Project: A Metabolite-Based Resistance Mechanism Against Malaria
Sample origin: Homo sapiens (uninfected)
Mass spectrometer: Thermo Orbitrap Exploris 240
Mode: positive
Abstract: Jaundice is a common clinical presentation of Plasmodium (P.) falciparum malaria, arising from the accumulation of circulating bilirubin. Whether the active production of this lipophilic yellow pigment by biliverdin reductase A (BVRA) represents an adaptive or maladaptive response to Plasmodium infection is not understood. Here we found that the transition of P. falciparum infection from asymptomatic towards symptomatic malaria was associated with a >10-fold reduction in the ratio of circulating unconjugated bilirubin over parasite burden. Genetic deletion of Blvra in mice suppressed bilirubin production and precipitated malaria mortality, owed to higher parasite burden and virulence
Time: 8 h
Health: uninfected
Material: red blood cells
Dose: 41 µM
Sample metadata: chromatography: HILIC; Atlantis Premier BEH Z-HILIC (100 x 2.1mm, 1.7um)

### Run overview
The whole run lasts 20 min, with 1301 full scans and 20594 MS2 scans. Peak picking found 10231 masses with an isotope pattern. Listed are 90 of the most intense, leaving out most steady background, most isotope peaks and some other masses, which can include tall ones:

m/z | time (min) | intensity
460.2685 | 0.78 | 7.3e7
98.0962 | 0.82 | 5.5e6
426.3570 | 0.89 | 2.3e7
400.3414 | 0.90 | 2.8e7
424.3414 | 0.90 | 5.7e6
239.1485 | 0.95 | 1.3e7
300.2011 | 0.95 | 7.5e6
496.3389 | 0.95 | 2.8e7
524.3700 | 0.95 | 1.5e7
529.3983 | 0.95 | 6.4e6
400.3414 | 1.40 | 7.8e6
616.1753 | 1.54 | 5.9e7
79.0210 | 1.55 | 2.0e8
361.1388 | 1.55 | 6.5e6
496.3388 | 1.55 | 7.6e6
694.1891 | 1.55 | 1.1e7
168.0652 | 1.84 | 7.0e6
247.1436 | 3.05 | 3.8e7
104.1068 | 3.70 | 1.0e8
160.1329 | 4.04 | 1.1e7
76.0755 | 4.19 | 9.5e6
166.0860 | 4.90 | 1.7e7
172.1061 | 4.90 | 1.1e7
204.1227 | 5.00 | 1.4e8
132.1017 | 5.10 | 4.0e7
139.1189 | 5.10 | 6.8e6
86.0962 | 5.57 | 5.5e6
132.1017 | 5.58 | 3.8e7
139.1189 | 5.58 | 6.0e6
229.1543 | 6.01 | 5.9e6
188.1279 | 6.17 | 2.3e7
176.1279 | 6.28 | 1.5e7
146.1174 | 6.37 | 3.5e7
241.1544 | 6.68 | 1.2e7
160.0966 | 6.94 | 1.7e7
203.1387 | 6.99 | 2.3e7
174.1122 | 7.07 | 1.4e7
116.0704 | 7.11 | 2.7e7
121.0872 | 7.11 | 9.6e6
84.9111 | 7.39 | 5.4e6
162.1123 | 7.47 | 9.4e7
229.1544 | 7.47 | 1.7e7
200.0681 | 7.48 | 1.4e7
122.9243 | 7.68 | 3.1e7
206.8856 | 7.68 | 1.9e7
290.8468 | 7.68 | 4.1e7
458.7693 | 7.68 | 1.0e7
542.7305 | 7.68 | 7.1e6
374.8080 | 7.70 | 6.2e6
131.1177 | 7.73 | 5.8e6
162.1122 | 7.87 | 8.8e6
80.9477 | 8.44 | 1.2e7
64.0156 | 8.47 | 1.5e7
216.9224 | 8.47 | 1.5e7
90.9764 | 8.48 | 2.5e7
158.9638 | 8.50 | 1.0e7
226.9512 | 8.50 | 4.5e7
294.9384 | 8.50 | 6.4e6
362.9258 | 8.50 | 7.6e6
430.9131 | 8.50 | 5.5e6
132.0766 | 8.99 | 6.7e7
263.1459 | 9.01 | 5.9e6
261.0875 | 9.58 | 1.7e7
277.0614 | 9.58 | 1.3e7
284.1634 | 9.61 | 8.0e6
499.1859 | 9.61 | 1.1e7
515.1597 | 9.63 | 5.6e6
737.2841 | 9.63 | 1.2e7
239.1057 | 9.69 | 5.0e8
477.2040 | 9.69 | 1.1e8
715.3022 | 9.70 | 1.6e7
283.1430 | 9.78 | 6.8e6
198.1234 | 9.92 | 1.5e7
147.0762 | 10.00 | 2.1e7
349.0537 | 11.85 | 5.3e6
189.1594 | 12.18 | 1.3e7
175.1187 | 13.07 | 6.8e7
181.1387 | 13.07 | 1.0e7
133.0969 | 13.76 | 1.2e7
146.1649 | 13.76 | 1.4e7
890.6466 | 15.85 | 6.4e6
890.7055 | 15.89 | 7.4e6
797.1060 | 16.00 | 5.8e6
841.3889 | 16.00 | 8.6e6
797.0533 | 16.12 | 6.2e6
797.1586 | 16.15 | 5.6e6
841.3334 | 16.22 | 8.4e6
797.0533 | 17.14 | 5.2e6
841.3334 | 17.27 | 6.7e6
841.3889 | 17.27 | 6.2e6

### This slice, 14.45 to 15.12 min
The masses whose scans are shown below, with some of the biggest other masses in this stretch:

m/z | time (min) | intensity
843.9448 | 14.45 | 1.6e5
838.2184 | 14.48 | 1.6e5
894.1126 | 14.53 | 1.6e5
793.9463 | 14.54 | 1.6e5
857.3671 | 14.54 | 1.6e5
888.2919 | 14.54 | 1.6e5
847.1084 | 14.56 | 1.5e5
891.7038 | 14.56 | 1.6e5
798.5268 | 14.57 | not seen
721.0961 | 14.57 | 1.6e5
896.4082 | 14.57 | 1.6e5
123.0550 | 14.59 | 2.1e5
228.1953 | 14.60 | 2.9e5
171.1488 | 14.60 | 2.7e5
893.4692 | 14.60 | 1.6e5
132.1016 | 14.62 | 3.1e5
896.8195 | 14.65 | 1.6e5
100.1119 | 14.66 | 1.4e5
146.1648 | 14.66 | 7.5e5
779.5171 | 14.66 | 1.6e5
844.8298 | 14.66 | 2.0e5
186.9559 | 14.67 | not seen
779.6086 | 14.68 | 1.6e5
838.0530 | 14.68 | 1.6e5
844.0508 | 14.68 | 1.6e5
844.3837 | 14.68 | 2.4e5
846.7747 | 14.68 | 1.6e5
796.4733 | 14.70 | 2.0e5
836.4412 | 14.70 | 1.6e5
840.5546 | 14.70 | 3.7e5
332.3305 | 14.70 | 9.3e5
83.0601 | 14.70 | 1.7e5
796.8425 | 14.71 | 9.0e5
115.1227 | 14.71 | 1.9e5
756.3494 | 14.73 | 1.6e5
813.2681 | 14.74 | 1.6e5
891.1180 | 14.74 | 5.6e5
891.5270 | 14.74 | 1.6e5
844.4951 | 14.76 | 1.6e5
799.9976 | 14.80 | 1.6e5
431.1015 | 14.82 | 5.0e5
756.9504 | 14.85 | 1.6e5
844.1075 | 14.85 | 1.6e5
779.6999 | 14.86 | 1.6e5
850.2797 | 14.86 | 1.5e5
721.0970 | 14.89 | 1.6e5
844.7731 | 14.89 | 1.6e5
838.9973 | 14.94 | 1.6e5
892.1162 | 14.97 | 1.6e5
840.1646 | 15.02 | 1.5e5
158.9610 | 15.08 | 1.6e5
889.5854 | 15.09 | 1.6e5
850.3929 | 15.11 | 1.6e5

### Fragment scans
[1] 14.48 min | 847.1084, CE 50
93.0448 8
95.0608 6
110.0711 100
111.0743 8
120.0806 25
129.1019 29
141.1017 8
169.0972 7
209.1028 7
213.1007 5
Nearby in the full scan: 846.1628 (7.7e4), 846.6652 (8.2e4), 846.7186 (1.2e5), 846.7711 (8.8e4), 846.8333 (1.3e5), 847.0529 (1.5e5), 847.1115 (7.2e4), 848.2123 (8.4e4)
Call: Small ions: 169.0972 C8H13N2O2+, 141.1017 C7H13N2O+, 129.1019 C6H13N2O+, 120.0806 C8H10N+, 110.0711 C5H8N3+, 93.0448 C5H5N2+. Commonly read as 120.0806 (phenylalanine immonium), 110.0711 (histidine immonium), though other structures fit. No formula scored well. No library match. The spectrum may be mixed.

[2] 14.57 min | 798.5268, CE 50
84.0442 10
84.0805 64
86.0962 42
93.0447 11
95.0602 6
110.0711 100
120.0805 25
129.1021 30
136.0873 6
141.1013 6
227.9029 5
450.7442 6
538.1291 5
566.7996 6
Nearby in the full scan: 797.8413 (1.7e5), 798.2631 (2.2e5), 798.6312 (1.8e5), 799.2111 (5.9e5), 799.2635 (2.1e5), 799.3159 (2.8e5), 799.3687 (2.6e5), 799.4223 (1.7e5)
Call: Small ions: 129.1021 C6H13N2O+, 120.0805 C8H10N+, 110.0711 C5H8N3+, 95.0602 C5H7N2+, 93.0447 C5H5N2+, 86.0962 C5H12N+, 84.0805 C5H10N+, 84.0442 C4H6NO+. Commonly read as 120.0805 (phenylalanine immonium), 110.0711 (histidine immonium), 86.0962 (leucine or isoleucine immonium), though other structures fit. No formula scored well. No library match.

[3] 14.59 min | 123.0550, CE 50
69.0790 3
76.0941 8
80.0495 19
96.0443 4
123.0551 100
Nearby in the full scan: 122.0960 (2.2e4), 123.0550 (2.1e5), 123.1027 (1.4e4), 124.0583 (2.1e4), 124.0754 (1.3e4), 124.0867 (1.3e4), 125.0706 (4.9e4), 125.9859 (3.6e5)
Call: Likely formula C6H6N2O ([M+H]+, ion C6H7N2O+).
Assigned peaks:
  m/z 123.0551 C6H7N2O+ (precursor)
  m/z 96.0443 C5H6NO+
  m/z 80.0495 C5H6N+

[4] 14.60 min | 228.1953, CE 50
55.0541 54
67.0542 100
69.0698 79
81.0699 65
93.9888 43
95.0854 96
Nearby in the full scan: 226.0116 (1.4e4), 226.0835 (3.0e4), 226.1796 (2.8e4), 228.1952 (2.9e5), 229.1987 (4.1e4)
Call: The ion is C13H26NO2+.
Assigned peaks:
  m/z 95.0854 C7H11+
  m/z 81.0699 C6H9+
  m/z 69.0698 C5H9+
  m/z 67.0542 C5H7+
  m/z 55.0541 C4H7+

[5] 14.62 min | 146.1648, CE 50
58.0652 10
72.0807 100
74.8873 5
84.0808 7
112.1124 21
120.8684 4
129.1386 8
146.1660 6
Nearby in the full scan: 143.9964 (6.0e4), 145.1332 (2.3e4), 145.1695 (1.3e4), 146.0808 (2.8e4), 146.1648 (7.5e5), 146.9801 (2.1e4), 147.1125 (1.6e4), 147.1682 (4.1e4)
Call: Level 2: spermidine | C7H19N3 | [M+H]+ | NCCCCNCCCN. Compound class: Organonitrogen compounds.
Assigned peaks:
  m/z 146.1660 C7H20N3+ (precursor)
  m/z 129.1386 C7H17N2+
  m/z 72.0807 C4H10N+
  m/z 58.0652 C3H8N+

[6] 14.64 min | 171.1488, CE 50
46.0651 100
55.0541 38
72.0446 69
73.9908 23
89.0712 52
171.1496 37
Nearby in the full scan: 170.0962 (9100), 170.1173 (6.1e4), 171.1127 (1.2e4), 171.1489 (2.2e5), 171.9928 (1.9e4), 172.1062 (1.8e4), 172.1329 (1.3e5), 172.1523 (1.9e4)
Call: Likely formula C9H18N2O ([M+H]+, ion C9H19N2O+). Class: Organic carbonic acids and derivatives.
Candidates for C9H18N2O [M+H]+, with the chance of each:
  3-Cyclohexyl-1,1-dimethylurea, CN(C)C(=O)NC1CCCCC1 (0.31)
  other (0.69)
Assigned peaks:
  m/z 171.1496 C9H19N2O+ (precursor)
  m/z 89.0712 C3H9N2O+
  m/z 72.0446 C3H6NO+
  m/z 55.0541 C4H7+
  m/z 46.0651 C2H8N+

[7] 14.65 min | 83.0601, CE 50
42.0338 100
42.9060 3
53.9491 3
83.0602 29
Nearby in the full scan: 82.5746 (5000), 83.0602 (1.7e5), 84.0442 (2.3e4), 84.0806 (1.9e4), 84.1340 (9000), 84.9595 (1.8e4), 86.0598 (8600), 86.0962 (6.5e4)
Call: The ion is C4H7N2+.
Assigned peaks:
  m/z 83.0602 C4H7N2+ (precursor)
  m/z 42.0338 C2H4N+

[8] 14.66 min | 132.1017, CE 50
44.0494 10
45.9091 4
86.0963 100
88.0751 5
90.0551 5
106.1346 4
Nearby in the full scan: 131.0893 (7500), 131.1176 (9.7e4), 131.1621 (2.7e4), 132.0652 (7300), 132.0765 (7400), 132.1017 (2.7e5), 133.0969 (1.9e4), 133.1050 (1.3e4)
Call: Likely formula C6H13NO2 ([M+H]+, ion C6H14NO2+). Class: Carboxylic acids and derivatives.
Candidates for C6H13NO2 [M+H]+, with the chance of each:
  Leucine, CC(C)CC(N)C(=O)O (0.15)
  Norleucine, CCCCC(N)C(=O)O (0.03)
  other (0.82)
Assigned peaks:
  m/z 90.0551 C3H8NO2+
  m/z 88.0751 C4H10NO+
  m/z 86.0963 C5H12N+
  m/z 44.0494 C2H6N+

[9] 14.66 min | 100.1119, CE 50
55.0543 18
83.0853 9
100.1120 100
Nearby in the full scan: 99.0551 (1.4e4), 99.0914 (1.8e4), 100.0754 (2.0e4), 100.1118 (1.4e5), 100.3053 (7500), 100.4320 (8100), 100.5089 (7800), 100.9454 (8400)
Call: The ion is C6H14N+.
Assigned peaks:
  m/z 100.1120 C6H14N+ (precursor)
  m/z 83.0853 C6H11+
  m/z 55.0543 C4H7+

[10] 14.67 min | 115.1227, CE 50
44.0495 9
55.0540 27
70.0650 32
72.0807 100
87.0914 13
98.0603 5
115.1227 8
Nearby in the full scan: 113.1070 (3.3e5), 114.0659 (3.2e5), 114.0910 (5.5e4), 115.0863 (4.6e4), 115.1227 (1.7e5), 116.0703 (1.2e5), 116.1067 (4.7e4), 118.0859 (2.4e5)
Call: Likely formula C6H14N2 ([M+H]+, ion C6H15N2+).
Candidates for C6H14N2 [M+H]+, with the chance of each:
  2,4,5-trimethylimidazolidine, CC1NC(C)C(C)N1 (0.05)
  2-methyl-1,3-diazepane, CC1NCCCCN1 (0.04)
  N'-ethenylbutane-1,4-diamine, C=CNCCCCN (0.04)
  2-(aziridin-1-yl)-2-methylpropan-1-amine, CC(C)(CN)N1CC1 (0.03)
  other (0.84)
Assigned peaks:
  m/z 115.1227 C6H15N2+ (precursor)
  m/z 87.0914 C4H11N2+
  m/z 72.0807 C4H10N+
  m/z 70.0650 C4H8N+
  m/z 55.0540 C4H7+
  m/z 44.0495 C2H6N+

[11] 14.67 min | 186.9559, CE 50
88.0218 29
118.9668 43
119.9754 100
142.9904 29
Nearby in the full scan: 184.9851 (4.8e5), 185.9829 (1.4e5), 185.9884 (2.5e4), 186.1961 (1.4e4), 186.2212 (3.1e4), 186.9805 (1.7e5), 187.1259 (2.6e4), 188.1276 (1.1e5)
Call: Reads as inorganic or metal-containing ion. The spectrum may be mixed.

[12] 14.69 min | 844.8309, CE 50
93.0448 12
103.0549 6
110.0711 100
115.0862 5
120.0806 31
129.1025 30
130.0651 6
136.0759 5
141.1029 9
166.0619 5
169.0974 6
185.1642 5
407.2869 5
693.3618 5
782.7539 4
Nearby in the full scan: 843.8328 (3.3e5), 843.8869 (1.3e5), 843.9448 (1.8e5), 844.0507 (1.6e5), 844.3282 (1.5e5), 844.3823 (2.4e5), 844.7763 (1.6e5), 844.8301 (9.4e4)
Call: Small ions: 169.0974 C8H13N2O2+, 136.0759 C8H10NO+, 130.0651 C9H8N+, 129.1025 C6H13N2O+, 120.0806 C8H10N+, 110.0711 C5H8N3+, 93.0448 C5H5N2+. Commonly read as 120.0806 (phenylalanine immonium), 110.0711 (histidine immonium), though other structures fit. No formula scored well. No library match. The spectrum may be mixed.

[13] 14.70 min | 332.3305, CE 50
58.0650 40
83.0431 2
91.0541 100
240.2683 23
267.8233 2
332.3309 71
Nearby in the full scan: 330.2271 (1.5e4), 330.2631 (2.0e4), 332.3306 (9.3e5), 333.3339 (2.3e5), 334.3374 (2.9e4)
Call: The ion is C23H42N+. Class: Benzene and substituted derivatives.
Assigned peaks:
  m/z 332.3309 C23H42N+ (precursor)
  m/z 240.2683 C16H34N+
  m/z 91.0541 C7H7+
  m/z 58.0650 C3H8N+

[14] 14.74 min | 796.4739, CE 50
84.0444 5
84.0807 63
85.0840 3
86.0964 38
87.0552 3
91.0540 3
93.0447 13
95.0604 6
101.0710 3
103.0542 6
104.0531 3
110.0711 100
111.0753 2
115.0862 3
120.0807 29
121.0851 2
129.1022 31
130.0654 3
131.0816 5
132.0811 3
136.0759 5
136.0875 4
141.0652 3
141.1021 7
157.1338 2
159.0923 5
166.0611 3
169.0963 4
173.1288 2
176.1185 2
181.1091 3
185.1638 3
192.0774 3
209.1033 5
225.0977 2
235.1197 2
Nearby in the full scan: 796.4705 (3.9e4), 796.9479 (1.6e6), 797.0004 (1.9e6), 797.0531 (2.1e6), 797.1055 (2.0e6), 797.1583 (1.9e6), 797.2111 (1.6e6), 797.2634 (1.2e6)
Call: Small ions: 141.1021 C7H13N2O+, 136.0759 C8H10NO+, 131.0816 C5H11N2O2+, 129.1022 C6H13N2O+, 120.0807 C8H10N+, 110.0711 C5H8N3+, 103.0542 C8H7+, 95.0604 C5H7N2+, 93.0447 C5H5N2+, 86.0964 C5H12N+, 84.0807 C5H10N+. Commonly read as 120.0807 (phenylalanine immonium), 110.0711 (histidine immonium), 86.0964 (leucine or isoleucine immonium), though other structures fit. No formula scored well. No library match. The spectrum may be mixed.

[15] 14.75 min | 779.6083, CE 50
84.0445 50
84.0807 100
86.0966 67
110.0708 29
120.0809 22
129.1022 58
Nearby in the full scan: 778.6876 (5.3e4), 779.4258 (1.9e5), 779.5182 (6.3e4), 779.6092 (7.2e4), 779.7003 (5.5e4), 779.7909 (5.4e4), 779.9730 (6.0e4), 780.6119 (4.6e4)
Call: Small ions: 129.1022 C6H13N2O+, 120.0809 C8H10N+, 110.0708 C5H8N3+, 86.0966 C5H12N+, 84.0807 C5H10N+, 84.0445 C4H6NO+. Commonly read as 120.0809 (phenylalanine immonium), 110.0708 (histidine immonium), 86.0966 (leucine or isoleucine immonium), though other structures fit. No formula scored well. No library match. The spectrum may be mixed.

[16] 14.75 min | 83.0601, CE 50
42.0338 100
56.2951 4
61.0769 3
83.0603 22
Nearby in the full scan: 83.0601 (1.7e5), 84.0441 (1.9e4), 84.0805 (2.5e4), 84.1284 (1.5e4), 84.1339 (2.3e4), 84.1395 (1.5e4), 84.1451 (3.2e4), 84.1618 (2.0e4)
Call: The ion is C4H7N2+. This scan alone may not settle the call.
Assigned peaks:
  m/z 83.0603 C4H7N2+ (precursor)
  m/z 42.0338 C2H4N+

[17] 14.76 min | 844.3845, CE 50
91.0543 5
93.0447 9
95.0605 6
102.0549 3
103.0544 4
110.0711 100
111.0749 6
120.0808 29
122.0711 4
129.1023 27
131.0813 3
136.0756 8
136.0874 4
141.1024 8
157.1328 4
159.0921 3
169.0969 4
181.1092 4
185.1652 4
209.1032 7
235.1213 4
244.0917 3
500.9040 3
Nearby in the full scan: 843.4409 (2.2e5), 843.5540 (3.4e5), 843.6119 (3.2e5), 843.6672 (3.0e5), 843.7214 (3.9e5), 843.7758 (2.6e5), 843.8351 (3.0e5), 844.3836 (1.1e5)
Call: Small ions: 141.1024 C7H13N2O+, 136.0756 C8H10NO+, 129.1023 C6H13N2O+, 120.0808 C8H10N+, 110.0711 C5H8N3+, 95.0605 C5H7N2+, 93.0447 C5H5N2+. Commonly read as 120.0808 (phenylalanine immonium), 110.0711 (histidine immonium), though other structures fit. No formula scored well. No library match. The spectrum may be mixed.

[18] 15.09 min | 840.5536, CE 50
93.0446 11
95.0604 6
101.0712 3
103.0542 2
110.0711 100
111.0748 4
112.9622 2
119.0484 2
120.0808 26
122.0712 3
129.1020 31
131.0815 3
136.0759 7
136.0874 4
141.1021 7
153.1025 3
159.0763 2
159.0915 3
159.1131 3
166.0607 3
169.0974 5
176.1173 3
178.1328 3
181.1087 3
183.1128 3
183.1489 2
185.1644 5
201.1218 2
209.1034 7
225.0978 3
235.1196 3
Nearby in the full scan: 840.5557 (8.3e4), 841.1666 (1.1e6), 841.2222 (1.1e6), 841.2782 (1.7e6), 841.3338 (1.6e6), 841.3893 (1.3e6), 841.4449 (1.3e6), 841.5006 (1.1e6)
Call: Small ions: 169.0974 C8H13N2O2+, 141.1021 C7H13N2O+, 136.0759 C8H10NO+, 129.1020 C6H13N2O+, 120.0808 C8H10N+, 110.0711 C5H8N3+, 95.0604 C5H7N2+, 93.0446 C5H5N2+. Commonly read as 120.0808 (phenylalanine immonium), 110.0711 (histidine immonium), though other structures fit. No formula scored well. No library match. The spectrum may be mixed.

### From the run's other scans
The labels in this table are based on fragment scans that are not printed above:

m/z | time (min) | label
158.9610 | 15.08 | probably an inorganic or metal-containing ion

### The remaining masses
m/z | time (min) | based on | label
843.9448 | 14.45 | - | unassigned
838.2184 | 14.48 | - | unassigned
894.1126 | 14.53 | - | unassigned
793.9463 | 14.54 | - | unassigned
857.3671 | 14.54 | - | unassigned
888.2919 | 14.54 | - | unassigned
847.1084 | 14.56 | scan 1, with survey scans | probably an isotope peak of 846.7741
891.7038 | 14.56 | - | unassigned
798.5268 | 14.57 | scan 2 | unassigned
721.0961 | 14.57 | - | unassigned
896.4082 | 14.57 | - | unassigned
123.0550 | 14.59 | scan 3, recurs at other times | probably C6H6N2O [M+H]+ (perhaps background, or a peak's tail)
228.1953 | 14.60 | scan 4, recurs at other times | C13H26NO2+ (perhaps background, or a peak's tail)
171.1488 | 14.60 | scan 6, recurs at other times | probably C9H18N2O [M+H]+ (perhaps background, or a peak's tail)
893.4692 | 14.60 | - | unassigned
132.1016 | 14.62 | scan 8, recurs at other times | probably C6H13NO2 [M+H]+ (perhaps background, or a peak's tail)
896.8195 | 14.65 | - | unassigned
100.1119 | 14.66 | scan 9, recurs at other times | C6H14N+ (perhaps background, or a peak's tail)
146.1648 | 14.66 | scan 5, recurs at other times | putatively spermidine, C7H19N3 [M+H]+ (perhaps background, or a peak's tail)
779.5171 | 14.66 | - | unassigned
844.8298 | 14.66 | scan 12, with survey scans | probably an isotope peak of 844.4951
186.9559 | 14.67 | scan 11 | probably an inorganic or metal-containing ion (not in the survey scan, so doubtful)
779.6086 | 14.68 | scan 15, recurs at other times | unassigned (perhaps background, or a peak's tail)
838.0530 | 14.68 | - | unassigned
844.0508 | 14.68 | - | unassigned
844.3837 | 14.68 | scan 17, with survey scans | probably an isotope peak of 844.0508
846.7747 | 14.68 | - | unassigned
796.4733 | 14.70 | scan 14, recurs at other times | unassigned (perhaps background, or a peak's tail)
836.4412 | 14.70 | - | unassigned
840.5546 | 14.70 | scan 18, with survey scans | probably an isotope peak of 840.2214
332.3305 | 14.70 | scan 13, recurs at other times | C23H42N+ (perhaps background, or a peak's tail)
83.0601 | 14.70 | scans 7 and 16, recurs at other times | C4H7N2+ (perhaps background, or a peak's tail)
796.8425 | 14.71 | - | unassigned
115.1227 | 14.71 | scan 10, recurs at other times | probably C6H14N2 [M+H]+ (perhaps background, or a peak's tail)
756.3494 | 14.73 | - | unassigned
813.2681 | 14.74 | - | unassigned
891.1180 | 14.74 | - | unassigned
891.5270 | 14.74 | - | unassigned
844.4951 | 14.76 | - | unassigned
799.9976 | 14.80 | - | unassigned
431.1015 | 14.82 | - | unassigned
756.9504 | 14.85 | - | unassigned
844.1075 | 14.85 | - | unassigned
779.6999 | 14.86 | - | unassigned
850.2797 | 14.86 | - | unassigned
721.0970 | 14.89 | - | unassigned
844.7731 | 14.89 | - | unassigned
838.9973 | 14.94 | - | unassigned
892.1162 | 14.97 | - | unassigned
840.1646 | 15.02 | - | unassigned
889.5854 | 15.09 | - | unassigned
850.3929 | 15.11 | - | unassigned